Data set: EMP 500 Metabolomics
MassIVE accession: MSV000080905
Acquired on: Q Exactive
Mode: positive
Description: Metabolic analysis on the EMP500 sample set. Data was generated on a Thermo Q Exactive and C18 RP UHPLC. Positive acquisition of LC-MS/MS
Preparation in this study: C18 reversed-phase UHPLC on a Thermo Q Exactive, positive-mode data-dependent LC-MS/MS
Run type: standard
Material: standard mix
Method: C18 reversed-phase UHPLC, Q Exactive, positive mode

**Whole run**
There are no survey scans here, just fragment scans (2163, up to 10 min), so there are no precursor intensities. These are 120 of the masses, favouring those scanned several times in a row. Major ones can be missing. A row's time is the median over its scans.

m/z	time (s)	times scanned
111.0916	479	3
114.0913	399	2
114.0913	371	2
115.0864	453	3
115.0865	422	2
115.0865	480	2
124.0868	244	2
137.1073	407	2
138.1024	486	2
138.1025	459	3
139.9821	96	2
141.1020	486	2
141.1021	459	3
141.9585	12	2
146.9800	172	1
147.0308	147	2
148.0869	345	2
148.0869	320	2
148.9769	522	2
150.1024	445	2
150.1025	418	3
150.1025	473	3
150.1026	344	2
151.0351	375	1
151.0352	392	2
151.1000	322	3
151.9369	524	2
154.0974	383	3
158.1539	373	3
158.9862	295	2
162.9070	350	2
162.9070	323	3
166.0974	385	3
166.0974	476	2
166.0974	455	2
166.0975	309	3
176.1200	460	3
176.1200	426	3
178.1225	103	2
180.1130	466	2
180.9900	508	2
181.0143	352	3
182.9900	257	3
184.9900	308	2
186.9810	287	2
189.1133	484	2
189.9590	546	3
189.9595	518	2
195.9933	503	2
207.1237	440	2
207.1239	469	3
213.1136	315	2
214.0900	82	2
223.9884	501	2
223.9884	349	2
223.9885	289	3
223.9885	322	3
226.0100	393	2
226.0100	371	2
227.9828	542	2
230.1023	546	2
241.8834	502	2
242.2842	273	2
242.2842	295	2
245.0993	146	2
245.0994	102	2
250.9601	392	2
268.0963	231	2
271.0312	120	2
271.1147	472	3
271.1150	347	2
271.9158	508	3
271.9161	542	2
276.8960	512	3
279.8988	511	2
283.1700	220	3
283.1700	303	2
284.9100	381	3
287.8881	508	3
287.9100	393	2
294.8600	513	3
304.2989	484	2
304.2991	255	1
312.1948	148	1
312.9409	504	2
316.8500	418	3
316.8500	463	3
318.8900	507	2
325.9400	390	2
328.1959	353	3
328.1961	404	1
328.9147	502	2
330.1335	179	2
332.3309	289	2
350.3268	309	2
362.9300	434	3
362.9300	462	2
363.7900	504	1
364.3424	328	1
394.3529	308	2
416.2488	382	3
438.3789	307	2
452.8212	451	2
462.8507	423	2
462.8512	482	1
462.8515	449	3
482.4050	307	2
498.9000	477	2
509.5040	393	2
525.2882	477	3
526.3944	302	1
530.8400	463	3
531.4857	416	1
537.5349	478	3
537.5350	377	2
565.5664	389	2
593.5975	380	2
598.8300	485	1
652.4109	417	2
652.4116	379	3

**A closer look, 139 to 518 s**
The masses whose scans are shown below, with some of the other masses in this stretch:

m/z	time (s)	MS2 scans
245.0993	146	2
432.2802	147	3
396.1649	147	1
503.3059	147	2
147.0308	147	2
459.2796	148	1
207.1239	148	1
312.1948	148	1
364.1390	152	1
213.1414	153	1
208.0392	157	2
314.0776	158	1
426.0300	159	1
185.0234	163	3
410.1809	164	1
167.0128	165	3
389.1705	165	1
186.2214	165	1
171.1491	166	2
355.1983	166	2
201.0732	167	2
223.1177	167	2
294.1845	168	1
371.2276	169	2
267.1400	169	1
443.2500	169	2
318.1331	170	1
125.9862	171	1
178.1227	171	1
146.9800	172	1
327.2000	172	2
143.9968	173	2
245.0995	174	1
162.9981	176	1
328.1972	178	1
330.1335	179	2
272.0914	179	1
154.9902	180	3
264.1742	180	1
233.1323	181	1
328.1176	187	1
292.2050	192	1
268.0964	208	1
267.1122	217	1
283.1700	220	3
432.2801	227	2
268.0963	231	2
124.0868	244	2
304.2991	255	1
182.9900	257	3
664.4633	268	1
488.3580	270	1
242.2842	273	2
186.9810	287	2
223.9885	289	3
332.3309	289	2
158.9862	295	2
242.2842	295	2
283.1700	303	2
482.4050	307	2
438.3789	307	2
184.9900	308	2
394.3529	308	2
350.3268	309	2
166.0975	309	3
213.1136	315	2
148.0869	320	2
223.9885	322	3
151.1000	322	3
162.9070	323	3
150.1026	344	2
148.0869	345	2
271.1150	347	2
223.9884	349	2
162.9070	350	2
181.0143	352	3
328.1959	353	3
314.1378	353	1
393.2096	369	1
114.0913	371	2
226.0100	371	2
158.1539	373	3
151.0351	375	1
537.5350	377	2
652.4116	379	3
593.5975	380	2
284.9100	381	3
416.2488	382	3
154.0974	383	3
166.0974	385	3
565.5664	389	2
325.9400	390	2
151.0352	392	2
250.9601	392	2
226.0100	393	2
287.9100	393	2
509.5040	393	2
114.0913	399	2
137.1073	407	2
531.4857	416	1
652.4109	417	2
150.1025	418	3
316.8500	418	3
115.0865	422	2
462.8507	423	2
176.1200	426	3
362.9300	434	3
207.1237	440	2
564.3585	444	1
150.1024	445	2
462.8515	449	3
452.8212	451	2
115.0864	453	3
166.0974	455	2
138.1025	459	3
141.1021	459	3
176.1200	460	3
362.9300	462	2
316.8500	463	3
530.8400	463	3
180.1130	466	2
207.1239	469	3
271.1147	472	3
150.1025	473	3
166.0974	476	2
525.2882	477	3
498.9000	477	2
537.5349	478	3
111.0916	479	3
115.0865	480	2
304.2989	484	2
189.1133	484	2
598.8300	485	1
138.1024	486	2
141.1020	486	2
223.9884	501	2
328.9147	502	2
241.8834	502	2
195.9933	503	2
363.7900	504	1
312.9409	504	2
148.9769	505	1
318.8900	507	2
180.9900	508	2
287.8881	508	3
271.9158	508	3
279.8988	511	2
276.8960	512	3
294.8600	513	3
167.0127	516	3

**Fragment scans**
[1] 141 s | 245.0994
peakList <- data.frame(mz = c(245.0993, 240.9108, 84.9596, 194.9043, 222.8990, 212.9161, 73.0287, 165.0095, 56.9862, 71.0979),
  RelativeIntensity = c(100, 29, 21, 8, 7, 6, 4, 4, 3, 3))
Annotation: Ion formula C9H18NaO6+; adduct and structure open. Another ion of the same compound would help confirm this.

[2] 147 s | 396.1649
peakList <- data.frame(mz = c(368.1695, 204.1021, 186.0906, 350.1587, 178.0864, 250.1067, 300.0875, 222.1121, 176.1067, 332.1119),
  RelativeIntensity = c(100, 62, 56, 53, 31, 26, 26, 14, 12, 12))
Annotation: C19H26NO8+; most likely C19H25NO8 as [M+H]+. No structure assigned. (p = 0.86).
Annotated peaks:
  176.1067 C11H14NO+
  178.0864 C10H12NO2+
  186.0906 C12H12NO+
  204.1021 C12H14NO2+
  222.1121 C12H16NO3+
  250.1067 C13H16NO4+
  300.0875 C16H14NO5+
  332.1119 C17H18NO6+
  350.1587 C18H24NO6+ (loss of CH2O2)
  368.1695 C18H26NO7+ (loss of CO)

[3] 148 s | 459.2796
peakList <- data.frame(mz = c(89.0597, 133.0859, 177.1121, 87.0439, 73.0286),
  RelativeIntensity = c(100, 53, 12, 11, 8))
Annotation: [M+H]+ of C20H42O11; best candidate, uncertain: decaethylene glycol, OCCOCCOCCOCCOCCOCCOCCOCCOCCOCCO. (p = 0.67). Likely class: Organooxygen compounds.
Ranked candidates for C20H42O11 [M+H]+:
  decaethylene glycol, OCCOCCOCCOCCOCCOCCOCCOCCOCCOCCO 0.67
  none of these 0.33
Annotated peaks:
  73.0286 C3H5O2+
  87.0439 C4H7O2+
  89.0597 C4H9O2+
  177.1121 C8H17O4+

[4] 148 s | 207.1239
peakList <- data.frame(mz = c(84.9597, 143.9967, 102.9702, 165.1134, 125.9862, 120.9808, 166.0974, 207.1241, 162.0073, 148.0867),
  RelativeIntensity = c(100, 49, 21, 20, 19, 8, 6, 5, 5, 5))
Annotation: Tentative composition C10H15N4O+. This spectrum alone may not be enough to confirm it. Much of the strong signal is not assigned to this ion.

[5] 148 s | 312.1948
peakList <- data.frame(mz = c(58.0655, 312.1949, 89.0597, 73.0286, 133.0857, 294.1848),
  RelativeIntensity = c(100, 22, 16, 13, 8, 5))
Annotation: C20H26NO2+; most likely C20H25NO2 as [M+H]+. No structure assigned. (p = 0.73).
Annotated peaks:
  58.0655 C3H8N+
  73.0286 C3H5O2+
  294.1848 C20H24NO+ (loss of H2O)
  312.1949 precursor

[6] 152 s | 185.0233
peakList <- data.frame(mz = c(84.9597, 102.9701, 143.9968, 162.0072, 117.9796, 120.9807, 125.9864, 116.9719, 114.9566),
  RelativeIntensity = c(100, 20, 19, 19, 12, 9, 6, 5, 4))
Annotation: Likely calcium adduct ion: CaC5H9N2O3+. (p = 0.93)

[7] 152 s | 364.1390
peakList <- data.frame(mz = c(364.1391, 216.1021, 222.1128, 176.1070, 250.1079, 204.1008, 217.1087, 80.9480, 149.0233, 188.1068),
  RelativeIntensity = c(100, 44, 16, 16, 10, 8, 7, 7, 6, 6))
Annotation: Losses from the precursor: C6H8O6 to 188.1068. Tentative formulas, best first: C18H22NO7+, score 0.85. If C18H22NO7+: fragments: 250.1079 C13H16NO4+, 222.1128 C12H16NO3+, 216.1021 C13H14NO2+, 188.1068 C12H14NO+, 176.1070 C11H14NO+, 149.0233 C8H5O3+.

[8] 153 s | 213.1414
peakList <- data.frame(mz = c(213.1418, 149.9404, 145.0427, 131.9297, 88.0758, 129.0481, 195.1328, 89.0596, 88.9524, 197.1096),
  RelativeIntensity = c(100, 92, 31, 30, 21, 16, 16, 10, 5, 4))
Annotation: Unknown.

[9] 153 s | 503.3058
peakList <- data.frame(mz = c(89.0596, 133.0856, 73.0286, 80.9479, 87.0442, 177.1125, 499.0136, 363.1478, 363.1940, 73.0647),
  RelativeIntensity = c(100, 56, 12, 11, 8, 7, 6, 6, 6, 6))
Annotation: [M+H]+ of C22H46O12; best candidate, uncertain: undecaethylene glycol, OCCOCCOCCOCCOCCOCCOCCOCCOCCOCCOCCO. (p = 0.56). Likely class: Organooxygen compounds.
Ranked candidates for C22H46O12 [M+H]+:
  undecaethylene glycol, OCCOCCOCCOCCOCCOCCOCCOCCOCCOCCOCCO 0.56
  none of these 0.44
Annotated peaks:
  73.0286 C3H5O2+
  73.0647 C4H9O+
  87.0442 C4H7O2+
  89.0596 C4H9O2+
  177.1125 C8H17O4+

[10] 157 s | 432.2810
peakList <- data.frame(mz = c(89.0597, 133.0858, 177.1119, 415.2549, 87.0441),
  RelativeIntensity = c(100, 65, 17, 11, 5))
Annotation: [M+NH4]+ of C18H38O10, probably Nonaethylene glycol, OCCOCCOCCOCCOCCOCCOCCOCCOCCO. (p = 0.88). Likely class: Organooxygen compounds.
Ranked candidates for C18H38O10 [M+NH4]+:
  Nonaethylene glycol, OCCOCCOCCOCCOCCOCCOCCOCCOCCO 0.88
  none of these 0.12
Annotated peaks:
  87.0441 C4H7O2+
  89.0597 C4H9O2+
  177.1119 C8H17O4+
  415.2549 C18H39O10+ (loss of NH3)

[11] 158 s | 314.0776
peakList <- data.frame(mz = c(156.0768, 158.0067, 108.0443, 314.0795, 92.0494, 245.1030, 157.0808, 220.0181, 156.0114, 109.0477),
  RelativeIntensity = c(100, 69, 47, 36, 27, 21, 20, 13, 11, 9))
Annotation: By mass alone: 156.0768 C6H10N3O2+, 92.0494 C6H6N+.

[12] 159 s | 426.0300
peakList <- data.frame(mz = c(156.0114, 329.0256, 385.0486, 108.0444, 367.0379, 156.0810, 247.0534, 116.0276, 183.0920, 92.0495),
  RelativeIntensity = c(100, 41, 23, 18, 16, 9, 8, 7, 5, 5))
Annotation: By mass alone: 156.0810 C11H10N+, 108.0444 C6H6NO+.

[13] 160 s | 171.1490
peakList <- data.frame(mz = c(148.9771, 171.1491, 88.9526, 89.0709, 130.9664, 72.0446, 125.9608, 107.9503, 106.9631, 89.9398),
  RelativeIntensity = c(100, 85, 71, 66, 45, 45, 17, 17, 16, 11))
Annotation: Ion formula C9H19N2O+; adduct and structure open. A better scan would help confirm this. Much of the strong signal is not assigned to this ion.

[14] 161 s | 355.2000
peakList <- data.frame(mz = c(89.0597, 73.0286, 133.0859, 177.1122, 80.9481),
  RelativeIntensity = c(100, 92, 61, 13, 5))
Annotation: Tentative composition C21H27N2O3+. A better scan would help confirm this. (p = 0.55).
Annotated peaks:
  73.0286 C3H5O2+

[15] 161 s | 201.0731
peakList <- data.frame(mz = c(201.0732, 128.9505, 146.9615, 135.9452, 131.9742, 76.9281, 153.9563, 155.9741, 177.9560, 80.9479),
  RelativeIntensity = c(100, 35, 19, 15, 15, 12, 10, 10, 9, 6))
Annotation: Likely inorganic or metal-containing ion. (p = 0.80)

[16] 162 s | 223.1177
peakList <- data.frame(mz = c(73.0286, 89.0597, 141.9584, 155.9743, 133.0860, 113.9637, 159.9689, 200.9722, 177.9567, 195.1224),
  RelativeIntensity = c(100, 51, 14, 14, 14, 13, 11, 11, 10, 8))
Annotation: [M+H]+ of C9H18O6; best candidate, uncertain: 2-[2-[2-(2-hydroxyethoxy)ethoxy]ethoxy]ethyl formate, O=COCCOCCOCCOCCO. (p = 0.51). Likely class: Carboxylic acids and derivatives.
Ranked candidates for C9H18O6 [M+H]+:
  2-[2-[2-(2-hydroxyethoxy)ethoxy]ethoxy]ethyl formate, O=COCCOCCOCCOCCO 0.51
  none of these 0.49
Annotated peaks:
  73.0286 C3H5O2+
  89.0597 C4H9O2+
  195.1224 C8H19O5+ (loss of CO)

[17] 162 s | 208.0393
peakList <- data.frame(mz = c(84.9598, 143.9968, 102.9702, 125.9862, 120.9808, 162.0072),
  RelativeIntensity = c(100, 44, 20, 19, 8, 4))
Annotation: Likely calcium adduct ion: CaC7H10N3O2+. (p = 0.80)

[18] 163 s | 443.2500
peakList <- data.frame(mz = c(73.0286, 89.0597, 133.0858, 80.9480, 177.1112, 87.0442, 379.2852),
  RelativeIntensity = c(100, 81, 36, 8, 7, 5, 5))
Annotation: C19H39O11+; most likely C19H38O11 as [M+H]+. No structure assigned. (p = 0.76).
Ranked candidates for C19H38O11 [M+H]+:
  O=COCCOCCOCCOCCOCCOCCOCCOCCOCCO (in silico) 0.17
  O=C(O)CCOCCOCCOCCOCCOCCOCCOCCOCCO 0.05
  none of these 0.78
Annotated peaks:
  73.0286 C3H5O2+
  87.0442 C4H7O2+
  89.0597 C4H9O2+
  177.1112 C8H17O4+

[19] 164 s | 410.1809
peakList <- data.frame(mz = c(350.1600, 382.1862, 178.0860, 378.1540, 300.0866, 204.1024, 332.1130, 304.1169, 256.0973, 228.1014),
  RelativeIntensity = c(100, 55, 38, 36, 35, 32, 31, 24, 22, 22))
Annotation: C20H28NO8+; most likely C20H27NO8 as [M+H]+. No structure assigned. (p = 0.85).
Annotated peaks:
  178.0860 C10H12NO2+
  204.1024 C12H14NO2+
  228.1014 C14H14NO2+
  304.1169 C16H18NO5+
  332.1130 C17H18NO6+
  350.1600 C18H24NO6+ (loss of C2H4O2)
  378.1540 C19H24NO7+ (loss of CH4O)
  382.1862 C19H28NO7+ (loss of CO)

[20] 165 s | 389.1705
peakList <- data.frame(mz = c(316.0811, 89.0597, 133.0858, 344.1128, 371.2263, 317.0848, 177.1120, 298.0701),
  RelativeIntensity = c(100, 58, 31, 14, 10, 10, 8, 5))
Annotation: Losses from the precursor: C2H7N to 344.1128. Tentative formulas, best first: C20H25N2O6+, score 0.56. If right, neutral C20H24N2O6, [M+H]+. If C20H25N2O6+: assigned ions: 344.1128 C18H18NO6+, 316.0811 C16H14NO6+, 177.1120 C8H17O4+, 89.0597 C4H9O2+.

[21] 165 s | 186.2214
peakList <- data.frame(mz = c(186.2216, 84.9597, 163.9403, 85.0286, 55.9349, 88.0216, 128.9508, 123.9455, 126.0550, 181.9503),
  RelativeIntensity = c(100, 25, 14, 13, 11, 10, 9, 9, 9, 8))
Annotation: Ion formula C12H28N+; adduct and structure open. A better scan would help confirm this.

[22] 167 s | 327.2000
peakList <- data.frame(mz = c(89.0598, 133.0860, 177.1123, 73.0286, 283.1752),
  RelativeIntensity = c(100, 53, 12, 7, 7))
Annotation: [M+H]+ of C14H30O8, probably heptaethylene glycol, OCCOCCOCCOCCOCCOCCOCCO. (p = 0.74). Likely class: Organooxygen compounds.
Ranked candidates for C14H30O8 [M+H]+:
  heptaethylene glycol, OCCOCCOCCOCCOCCOCCOCCO 0.74
  none of these 0.26
Annotated peaks:
  73.0286 C3H5O2+
  89.0598 C4H9O2+
  177.1123 C8H17O4+
  283.1752 C12H27O7+ (loss of C2H4O)

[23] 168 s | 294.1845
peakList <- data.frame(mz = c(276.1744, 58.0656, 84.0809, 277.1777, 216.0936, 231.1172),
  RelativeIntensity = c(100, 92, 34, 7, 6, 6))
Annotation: [M+H]+ of C20H23NO; best candidate, uncertain: E-10-Hydroxyamitriptyline, CN(C)CCC=C1c2ccccc2CC(O)c2ccccc21. (p = 0.70). Likely class: Dibenzocycloheptenes.
Ranked candidates for C20H23NO [M+H]+:
  E-10-Hydroxyamitriptyline, CN(C)CCC=C1c2ccccc2CC(O)c2ccccc21 0.70
  CN(C)CCCC1(O)c2ccccc2C=Cc2ccccc21 0.07
  none of these 0.23
Annotated peaks:
  58.0656 C3H8N+
  84.0809 C5H10N+
  231.1172 C18H15+
  276.1744 C20H22N+ (loss of H2O)

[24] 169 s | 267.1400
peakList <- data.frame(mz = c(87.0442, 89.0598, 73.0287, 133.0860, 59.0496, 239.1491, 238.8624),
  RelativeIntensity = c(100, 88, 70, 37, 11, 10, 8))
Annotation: By mass alone: 89.0598 C4H9O2+, 87.0442 C4H7O2+, 73.0287 C3H5O2+, 59.0496 C3H7O+. Commonly read as 89.0598 (polyethylene glycol unit), though other structures fit.

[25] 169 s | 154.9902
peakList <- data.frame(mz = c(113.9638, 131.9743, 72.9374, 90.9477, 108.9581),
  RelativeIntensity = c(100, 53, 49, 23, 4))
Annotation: Likely inorganic or metal-containing ion. (p = 0.80)

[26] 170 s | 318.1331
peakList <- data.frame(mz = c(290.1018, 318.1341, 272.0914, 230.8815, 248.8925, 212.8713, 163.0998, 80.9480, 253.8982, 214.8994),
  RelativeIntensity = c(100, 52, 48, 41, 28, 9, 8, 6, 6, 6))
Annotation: Tentative composition C17H20NO5+. (p = 0.68).
Annotated peaks:
  272.0914 C15H14NO4+ (loss of C2H6O)
  290.1018 C15H16NO5+ (loss of C2H4)
  318.1341 precursor

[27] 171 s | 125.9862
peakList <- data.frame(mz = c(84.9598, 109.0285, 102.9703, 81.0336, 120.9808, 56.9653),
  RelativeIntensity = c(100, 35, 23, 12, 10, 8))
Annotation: Likely calcium adduct ion: CaC3H4NO2+. (p = 0.65)

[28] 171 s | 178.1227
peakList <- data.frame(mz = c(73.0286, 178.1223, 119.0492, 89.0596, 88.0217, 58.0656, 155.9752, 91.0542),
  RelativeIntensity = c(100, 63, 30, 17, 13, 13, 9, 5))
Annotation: Tentative composition C11H16NO+. Much of the strong signal is not assigned to this ion.

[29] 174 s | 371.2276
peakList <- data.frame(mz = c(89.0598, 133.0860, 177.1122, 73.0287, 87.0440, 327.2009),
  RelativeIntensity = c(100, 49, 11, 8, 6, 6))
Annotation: [M+H]+ of C16H34O9, probably Octaethylene glycol, OCCOCCOCCOCCOCCOCCOCCOCCO. (p = 0.73). Likely class: Organooxygen compounds.
Ranked candidates for C16H34O9 [M+H]+:
  Octaethylene glycol, OCCOCCOCCOCCOCCOCCOCCOCCO 0.73
  none of these 0.27
Annotated peaks:
  73.0287 C3H5O2+
  87.0440 C4H7O2+
  89.0598 C4H9O2+
  177.1122 C8H17O4+
  327.2009 C14H31O8+ (loss of C2H4O)

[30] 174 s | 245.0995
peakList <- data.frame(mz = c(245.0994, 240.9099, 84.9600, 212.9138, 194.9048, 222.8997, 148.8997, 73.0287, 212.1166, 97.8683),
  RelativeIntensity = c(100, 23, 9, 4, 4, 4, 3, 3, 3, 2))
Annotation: Ion formula C9H18NaO6+; adduct and structure open. Another ion of the same compound would help confirm this.

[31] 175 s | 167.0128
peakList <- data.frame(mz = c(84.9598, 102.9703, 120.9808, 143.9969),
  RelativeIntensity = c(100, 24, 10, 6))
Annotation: Likely inorganic or metal-containing ion. (p = 0.80)

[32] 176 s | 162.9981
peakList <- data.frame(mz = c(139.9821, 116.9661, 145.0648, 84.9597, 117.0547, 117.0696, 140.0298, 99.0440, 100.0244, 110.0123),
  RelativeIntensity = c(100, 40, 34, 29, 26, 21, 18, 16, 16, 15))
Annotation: Likely inorganic or metal-containing ion. A better scan would help confirm this. (p = 0.78)

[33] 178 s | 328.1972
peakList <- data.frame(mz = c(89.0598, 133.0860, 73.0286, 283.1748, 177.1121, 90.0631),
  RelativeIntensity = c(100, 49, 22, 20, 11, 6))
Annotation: [M+NH4]+ of C13H26O8, probably O=COCCOCCOCCOCCOCCOCCO. (p = 0.75). Likely class: Carboxylic acids and derivatives.
Ranked candidates for C13H26O8 [M+NH4]+:
  O=COCCOCCOCCOCCOCCOCCO 0.75
  none of these 0.25
Annotated peaks:
  73.0286 C3H5O2+
  89.0598 C4H9O2+
  177.1121 C8H17O4+
  283.1748 C12H27O7+ (loss of CH3NO)

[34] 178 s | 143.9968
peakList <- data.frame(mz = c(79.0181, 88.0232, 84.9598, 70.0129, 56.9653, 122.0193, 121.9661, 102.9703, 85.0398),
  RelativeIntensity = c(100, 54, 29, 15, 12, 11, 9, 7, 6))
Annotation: By mass alone: 79.0181 C5H3O+.

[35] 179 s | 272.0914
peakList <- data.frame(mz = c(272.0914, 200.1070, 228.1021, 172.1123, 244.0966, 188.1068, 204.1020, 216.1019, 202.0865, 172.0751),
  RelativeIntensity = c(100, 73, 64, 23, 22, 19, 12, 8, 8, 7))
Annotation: Ion formula C15H14NO4+; adduct and structure open. (p = 0.99).
Annotated peaks:
  172.0751 C11H10NO+
  172.1123 C12H14N+ (loss of C3O4)
  188.1068 C12H14NO+ (loss of C3O3)
  200.1070 C13H14NO+ (loss of C2O3)
  202.0865 C12H12NO2+ (loss of C3H2O2)
  216.1019 C13H14NO2+ (loss of C2O2)
  228.1021 C14H14NO2+ (loss of CO2)
  244.0966 C14H14NO3+ (loss of CO)
  272.0914 precursor

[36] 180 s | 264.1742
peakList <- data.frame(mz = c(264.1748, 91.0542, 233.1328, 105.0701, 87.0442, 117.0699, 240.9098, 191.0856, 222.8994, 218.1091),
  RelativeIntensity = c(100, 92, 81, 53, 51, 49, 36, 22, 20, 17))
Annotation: Ion formula C19H22N+; adduct and structure open. (p = 1.00). Likely class: Dibenzocycloheptenes.
Annotated peaks:
  91.0542 C7H7+
  105.0701 C8H9+
  117.0699 C9H9+
  191.0856 C15H11+ (loss of C4H11N)
  218.1091 C17H14+•
  233.1328 C18H17+ (loss of CH5N)
  264.1748 precursor

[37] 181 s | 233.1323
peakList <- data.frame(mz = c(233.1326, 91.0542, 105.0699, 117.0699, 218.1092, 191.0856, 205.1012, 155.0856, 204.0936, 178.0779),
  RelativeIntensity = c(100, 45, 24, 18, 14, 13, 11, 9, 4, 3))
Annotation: Ion formula C18H17+; adduct and structure open. (p = 1.00).
Annotated peaks:
  91.0542 C7H7+
  105.0699 C8H9+
  117.0699 C9H9+
  155.0856 C12H11+ (loss of C6H6)
  191.0856 C15H11+ (loss of C3H6)
  205.1012 C16H13+ (loss of C2H4)
  218.1092 C17H14+•
  233.1326 precursor

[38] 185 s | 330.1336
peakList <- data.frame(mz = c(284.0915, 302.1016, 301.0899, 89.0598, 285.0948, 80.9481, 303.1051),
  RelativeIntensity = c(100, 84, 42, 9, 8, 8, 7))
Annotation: C18H20NO5+; most likely C18H19NO5 as [M+H]+. No structure assigned. (p = 0.95).
Annotated peaks:
  284.0915 C16H14NO4+ (loss of C2H6O)
  302.1016 C16H16NO5+ (loss of C2H4)

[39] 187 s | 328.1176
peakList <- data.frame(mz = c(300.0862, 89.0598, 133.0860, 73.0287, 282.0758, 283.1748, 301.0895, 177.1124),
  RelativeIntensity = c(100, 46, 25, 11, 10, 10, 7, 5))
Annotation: Tentative composition C18H18NO5+. (p = 0.63).
Annotated peaks:
  73.0287 C3H5O2+
  282.0758 C16H12NO4+ (loss of C2H6O)
  300.0862 C16H14NO5+ (loss of C2H4)

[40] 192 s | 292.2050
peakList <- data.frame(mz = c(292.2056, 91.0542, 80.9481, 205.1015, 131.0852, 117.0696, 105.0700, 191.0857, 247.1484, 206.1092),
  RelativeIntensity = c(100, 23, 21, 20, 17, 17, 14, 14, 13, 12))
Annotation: C21H26N+; most likely C21H25N as [M+H]+. No structure assigned. (p = 0.97).
Annotated peaks:
  91.0542 C7H7+
  105.0700 C8H9+
  117.0696 C9H9+
  131.0852 C10H11+
  191.0857 C15H11+
  205.1015 C16H13+ (loss of C5H13N)
  206.1092 C16H14+•
  247.1484 C19H19+ (loss of C2H7N)
  292.2056 precursor

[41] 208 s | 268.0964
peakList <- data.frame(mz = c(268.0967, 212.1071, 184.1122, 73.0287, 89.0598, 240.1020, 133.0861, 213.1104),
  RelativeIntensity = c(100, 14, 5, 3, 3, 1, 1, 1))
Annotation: Ion formula C16H14NO3+; adduct and structure open. (p = 0.98). Likely class: Coumarins and derivatives.
Annotated peaks:
  73.0287 C3H5O2+
  184.1122 C13H14N+ (loss of C3O3)
  212.1071 C14H14NO+ (loss of C2O2)
  240.1020 C15H14NO2+ (loss of CO)
  268.0967 precursor

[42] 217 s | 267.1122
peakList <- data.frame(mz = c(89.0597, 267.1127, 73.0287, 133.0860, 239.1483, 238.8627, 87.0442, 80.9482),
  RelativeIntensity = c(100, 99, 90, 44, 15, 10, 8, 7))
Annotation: By mass alone: 89.0597 C4H9O2+, 87.0442 C4H7O2+, 73.0287 C3H5O2+. Commonly read as 89.0597 (polyethylene glycol unit), though other structures fit.

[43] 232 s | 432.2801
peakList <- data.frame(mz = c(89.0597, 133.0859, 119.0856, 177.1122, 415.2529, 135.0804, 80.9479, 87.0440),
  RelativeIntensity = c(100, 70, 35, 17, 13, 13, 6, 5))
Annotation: Nonaethylene glycol, OCCOCCOCCOCCOCCOCCOCCOCCOCCO; C18H38O10, [M+NH4]+. No standard was run. (p = 0.92). Likely class: Organooxygen compounds.
Ranked candidates for C18H38O10 [M+NH4]+:
  Nonaethylene glycol, OCCOCCOCCOCCOCCOCCOCCOCCOCCO 0.92
  none of these 0.08
Annotated peaks:
  87.0440 C4H7O2+
  89.0597 C4H9O2+
  119.0856 C9H11+
  135.0804 C9H11O+
  177.1122 C8H17O4+
  415.2529 C18H39O10+ (loss of NH3)

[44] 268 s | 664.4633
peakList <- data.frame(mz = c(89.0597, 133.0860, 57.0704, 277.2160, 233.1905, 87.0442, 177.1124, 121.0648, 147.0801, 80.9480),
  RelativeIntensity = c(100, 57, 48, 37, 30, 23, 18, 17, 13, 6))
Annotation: C34H66NO11+; most likely C34H62O11 as [M+NH4]+. No structure assigned. (p = 0.97).
Ranked candidates for C34H62O11 [M+NH4]+:
  Oxtoxynol-10, CC(C)(C)CC(C)(C)c1ccc(OCCOCCOCCOCCOCCOCCOCCOCCOCCOCCO)cc1 0.48
  CCCCCCCCc1ccc(OCCOCCOCCOCCOCCOCCOCCOCCOCCOCCO)cc1 0.10
  none of these 0.42
Annotated peaks:
  57.0704 C4H9+
  87.0442 C4H7O2+
  89.0597 C4H9O2+
  121.0648 C8H9O+
  147.0801 C10H11O+
  177.1124 C8H17O4+
  233.1905 C16H25O+
  277.2160 C18H29O2+

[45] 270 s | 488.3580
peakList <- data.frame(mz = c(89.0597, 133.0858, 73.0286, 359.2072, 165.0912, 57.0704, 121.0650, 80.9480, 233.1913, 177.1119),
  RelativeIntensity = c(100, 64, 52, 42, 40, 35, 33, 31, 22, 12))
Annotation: [M+NH4]+ of C26H46O7, probably CC(C)(C)CC(C)(C)c1ccc(OCCOCCOCCOCCOCCOCCO)cc1. (p = 0.76). Likely class: Benzene and substituted derivatives.
Ranked candidates for C26H46O7 [M+NH4]+:
  CC(C)(C)CC(C)(C)c1ccc(OCCOCCOCCOCCOCCOCCO)cc1 0.76
  none of these 0.24
Annotated peaks:
  57.0704 C4H9+
  73.0286 C3H5O2+
  121.0650 C8H9O+
  165.0912 C10H13O2+
  359.2072 C18H31O7+

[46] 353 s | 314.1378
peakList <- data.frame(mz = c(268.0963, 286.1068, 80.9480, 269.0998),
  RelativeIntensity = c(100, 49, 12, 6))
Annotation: Ion formula C18H20NO4+; adduct and structure open. (p = 1.00). Likely class: Coumarins and derivatives.
Annotated peaks:
  268.0963 C16H14NO3+ (loss of C2H6O)
  286.1068 C16H16NO4+ (loss of C2H4)

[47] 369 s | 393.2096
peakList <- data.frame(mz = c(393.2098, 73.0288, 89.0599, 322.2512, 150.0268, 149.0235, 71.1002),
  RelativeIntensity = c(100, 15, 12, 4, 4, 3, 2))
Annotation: [M+Na]+ of C16H34O9, probably Octaethylene glycol, OCCOCCOCCOCCOCCOCCOCCOCCO. (p = 0.76). Likely class: Organooxygen compounds. Another ion of the same compound would help confirm this.
Annotated peaks:
  73.0288 C3H5O2+
  89.0599 C4H9O2+
  149.0235 C8H5O3+
  393.2098 precursor

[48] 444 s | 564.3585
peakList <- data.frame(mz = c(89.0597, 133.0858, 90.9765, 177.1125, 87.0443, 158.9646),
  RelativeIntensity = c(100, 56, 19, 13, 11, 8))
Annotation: [M+NH4]+ of C24H50O13, probably dodecaethylene glycol, OCCOCCOCCOCCOCCOCCOCCOCCOCCOCCOCCOCCO. (p = 0.73). Likely class: Organooxygen compounds. A better scan would help confirm this.
Ranked candidates for C24H50O13 [M+NH4]+:
  dodecaethylene glycol, OCCOCCOCCOCCOCCOCCOCCOCCOCCOCCOCCOCCO 0.73
  none of these 0.27
Annotated peaks:
  87.0443 C4H7O2+
  89.0597 C4H9O2+
  177.1125 C8H17O4+

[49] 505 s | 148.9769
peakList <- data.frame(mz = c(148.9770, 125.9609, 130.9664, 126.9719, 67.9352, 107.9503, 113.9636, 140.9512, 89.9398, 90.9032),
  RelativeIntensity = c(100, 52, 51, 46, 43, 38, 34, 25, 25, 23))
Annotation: Likely inorganic or metal-containing ion. (p = 0.80)

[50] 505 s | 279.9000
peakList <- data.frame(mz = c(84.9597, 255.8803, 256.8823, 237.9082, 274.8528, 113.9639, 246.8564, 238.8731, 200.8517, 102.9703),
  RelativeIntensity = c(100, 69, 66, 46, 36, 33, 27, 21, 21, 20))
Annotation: Likely inorganic or metal-containing ion. (p = 0.80)

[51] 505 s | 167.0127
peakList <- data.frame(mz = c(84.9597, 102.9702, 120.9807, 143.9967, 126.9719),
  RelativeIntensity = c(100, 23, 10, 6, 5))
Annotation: Likely inorganic or metal-containing ion. (p = 0.80)

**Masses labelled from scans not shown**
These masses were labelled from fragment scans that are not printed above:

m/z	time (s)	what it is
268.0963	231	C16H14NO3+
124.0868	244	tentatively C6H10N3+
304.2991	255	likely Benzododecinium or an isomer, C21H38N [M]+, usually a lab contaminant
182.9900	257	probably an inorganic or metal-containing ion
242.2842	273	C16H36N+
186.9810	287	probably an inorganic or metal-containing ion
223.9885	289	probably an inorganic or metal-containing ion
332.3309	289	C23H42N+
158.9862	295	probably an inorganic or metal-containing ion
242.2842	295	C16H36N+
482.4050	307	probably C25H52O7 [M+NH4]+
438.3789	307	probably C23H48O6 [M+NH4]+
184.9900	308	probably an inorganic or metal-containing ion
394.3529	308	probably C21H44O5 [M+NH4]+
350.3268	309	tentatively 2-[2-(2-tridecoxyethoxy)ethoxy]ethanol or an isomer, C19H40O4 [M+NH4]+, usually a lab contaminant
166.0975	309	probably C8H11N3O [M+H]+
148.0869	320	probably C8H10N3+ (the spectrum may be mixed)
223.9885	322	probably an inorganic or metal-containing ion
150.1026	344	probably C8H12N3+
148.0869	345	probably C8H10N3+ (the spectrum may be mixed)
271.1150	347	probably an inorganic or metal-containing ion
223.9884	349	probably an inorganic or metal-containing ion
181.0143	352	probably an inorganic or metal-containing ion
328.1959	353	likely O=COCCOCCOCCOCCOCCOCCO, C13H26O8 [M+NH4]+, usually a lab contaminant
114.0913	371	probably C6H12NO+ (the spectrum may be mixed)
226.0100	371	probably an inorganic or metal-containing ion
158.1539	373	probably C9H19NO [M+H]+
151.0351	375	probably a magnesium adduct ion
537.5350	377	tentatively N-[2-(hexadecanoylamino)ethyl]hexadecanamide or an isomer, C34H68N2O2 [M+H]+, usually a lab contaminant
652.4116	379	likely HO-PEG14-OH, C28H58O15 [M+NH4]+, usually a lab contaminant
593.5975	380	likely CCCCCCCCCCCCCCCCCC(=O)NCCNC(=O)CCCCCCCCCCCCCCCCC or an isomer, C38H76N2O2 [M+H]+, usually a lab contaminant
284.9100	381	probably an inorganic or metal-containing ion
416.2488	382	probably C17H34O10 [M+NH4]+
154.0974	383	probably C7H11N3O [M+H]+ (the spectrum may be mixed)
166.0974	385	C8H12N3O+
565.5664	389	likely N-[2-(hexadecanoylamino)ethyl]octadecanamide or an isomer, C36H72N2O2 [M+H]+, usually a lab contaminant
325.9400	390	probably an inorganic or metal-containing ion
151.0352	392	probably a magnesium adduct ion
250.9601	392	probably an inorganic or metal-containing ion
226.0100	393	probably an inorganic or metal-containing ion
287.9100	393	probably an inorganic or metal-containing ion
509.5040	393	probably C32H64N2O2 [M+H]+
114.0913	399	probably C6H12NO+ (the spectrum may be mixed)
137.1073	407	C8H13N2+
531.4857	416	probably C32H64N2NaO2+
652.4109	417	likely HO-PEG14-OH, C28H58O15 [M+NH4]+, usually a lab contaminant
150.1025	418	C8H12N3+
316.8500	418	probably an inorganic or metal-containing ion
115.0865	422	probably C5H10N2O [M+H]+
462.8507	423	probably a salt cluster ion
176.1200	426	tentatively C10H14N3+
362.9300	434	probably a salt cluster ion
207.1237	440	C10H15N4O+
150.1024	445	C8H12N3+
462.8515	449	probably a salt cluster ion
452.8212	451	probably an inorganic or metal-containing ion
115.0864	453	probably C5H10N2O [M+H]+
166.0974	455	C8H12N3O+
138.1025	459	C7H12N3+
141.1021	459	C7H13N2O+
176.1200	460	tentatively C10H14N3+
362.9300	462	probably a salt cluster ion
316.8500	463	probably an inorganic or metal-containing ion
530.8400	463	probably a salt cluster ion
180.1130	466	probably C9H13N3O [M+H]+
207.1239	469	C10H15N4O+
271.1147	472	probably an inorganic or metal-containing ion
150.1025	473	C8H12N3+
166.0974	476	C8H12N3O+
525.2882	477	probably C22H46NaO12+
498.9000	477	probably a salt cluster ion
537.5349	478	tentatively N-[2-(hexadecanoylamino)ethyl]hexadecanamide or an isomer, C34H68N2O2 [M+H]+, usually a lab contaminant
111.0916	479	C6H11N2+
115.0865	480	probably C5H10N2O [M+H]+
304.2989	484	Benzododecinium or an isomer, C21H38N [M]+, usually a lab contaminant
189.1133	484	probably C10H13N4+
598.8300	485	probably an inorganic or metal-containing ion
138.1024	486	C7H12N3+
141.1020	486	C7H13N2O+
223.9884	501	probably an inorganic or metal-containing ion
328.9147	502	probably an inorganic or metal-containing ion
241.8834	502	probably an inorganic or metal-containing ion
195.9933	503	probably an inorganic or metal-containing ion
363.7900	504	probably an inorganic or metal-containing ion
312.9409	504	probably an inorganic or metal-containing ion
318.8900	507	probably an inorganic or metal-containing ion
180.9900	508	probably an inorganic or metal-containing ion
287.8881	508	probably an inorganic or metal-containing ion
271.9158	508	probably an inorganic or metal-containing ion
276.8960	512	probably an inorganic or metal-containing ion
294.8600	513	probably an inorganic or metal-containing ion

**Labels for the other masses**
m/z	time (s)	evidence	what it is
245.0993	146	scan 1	probably C9H18NaO6+
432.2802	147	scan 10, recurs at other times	likely Nonaethylene glycol, C18H38O10 [M+NH4]+, usually a lab contaminant (perhaps background, or a peak's tail)
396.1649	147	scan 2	probably C19H25NO8 [M+H]+
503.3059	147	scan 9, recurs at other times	tentatively undecaethylene glycol, C22H46O12 [M+H]+, usually a lab contaminant (perhaps background, or a peak's tail)
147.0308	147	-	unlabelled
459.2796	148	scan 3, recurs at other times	tentatively decaethylene glycol, C20H42O11 [M+H]+, usually a lab contaminant (perhaps background, or a peak's tail)
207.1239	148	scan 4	tentatively C10H15N4O+ (the spectrum may be mixed)
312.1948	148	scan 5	probably C20H25NO2 [M+H]+
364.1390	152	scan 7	unlabelled
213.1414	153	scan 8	unlabelled
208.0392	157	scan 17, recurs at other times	probably a calcium adduct ion (perhaps background, or a peak's tail)
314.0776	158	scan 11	unlabelled
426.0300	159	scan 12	unlabelled
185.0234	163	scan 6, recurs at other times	probably a calcium adduct ion (perhaps background, or a peak's tail)
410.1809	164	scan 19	probably C20H27NO8 [M+H]+
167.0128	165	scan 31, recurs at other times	probably an inorganic or metal-containing ion (perhaps background, or a peak's tail)
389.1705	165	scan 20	unlabelled
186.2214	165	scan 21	probably C12H28N+
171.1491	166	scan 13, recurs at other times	probably C9H19N2O+ (the spectrum may be mixed) (perhaps background, or a peak's tail)
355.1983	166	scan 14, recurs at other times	tentatively C21H27N2O3+ (perhaps background, or a peak's tail)
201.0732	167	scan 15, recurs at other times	probably an inorganic or metal-containing ion (perhaps background, or a peak's tail)
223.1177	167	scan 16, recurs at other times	tentatively 2-[2-[2-(2-hydroxyethoxy)ethoxy]ethoxy]ethyl formate, C9H18O6 [M+H]+, usually a lab contaminant (perhaps background, or a peak's tail)
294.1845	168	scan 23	tentatively E-10-Hydroxyamitriptyline, C20H23NO [M+H]+
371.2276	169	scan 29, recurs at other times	likely Octaethylene glycol, C16H34O9 [M+H]+, usually a lab contaminant (perhaps background, or a peak's tail)
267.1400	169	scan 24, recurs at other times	unlabelled (perhaps background, or a peak's tail)
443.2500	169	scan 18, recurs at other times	probably C19H38O11 [M+H]+ (perhaps background, or a peak's tail)
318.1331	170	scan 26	tentatively C17H20NO5+
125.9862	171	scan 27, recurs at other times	probably a calcium adduct ion (perhaps background, or a peak's tail)
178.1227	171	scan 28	tentatively C11H16NO+ (the spectrum may be mixed)
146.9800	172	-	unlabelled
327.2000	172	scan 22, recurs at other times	likely heptaethylene glycol, C14H30O8 [M+H]+, usually a lab contaminant (perhaps background, or a peak's tail)
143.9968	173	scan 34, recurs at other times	unlabelled (perhaps background, or a peak's tail)
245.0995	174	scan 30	probably C9H18NaO6+
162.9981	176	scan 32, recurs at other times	probably an inorganic or metal-containing ion (perhaps background, or a peak's tail)
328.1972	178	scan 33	likely O=COCCOCCOCCOCCOCCOCCO, C13H26O8 [M+NH4]+, usually a lab contaminant
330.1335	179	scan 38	probably C18H19NO5 [M+H]+
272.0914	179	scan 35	C15H14NO4+
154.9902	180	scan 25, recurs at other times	probably an inorganic or metal-containing ion (perhaps background, or a peak's tail)
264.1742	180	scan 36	C19H22N+
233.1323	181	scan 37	C18H17+
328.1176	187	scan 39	tentatively C18H18NO5+
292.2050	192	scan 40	probably C21H25N [M+H]+
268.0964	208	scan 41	C16H14NO3+
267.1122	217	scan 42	unlabelled
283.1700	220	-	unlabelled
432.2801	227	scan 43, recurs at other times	Nonaethylene glycol, C18H38O10 [M+NH4]+, usually a lab contaminant (perhaps background, or a peak's tail)
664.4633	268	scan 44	probably C34H62O11 [M+NH4]+
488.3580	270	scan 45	likely CC(C)(C)CC(C)(C)c1ccc(OCCOCCOCCOCCOCCOCCO)cc1, C26H46O7 [M+NH4]+, usually a lab contaminant
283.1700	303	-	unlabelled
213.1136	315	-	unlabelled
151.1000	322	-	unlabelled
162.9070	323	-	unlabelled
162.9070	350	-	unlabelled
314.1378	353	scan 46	C18H20NO4+
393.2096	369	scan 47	likely Octaethylene glycol, C16H34O9 [M+Na]+, usually a lab contaminant
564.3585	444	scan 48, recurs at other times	likely dodecaethylene glycol, C24H50O13 [M+NH4]+, usually a lab contaminant (perhaps background, or a peak's tail)
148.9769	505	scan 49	probably an inorganic or metal-containing ion
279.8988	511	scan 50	probably an inorganic or metal-containing ion
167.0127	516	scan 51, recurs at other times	probably an inorganic or metal-containing ion (perhaps background, or a peak's tail)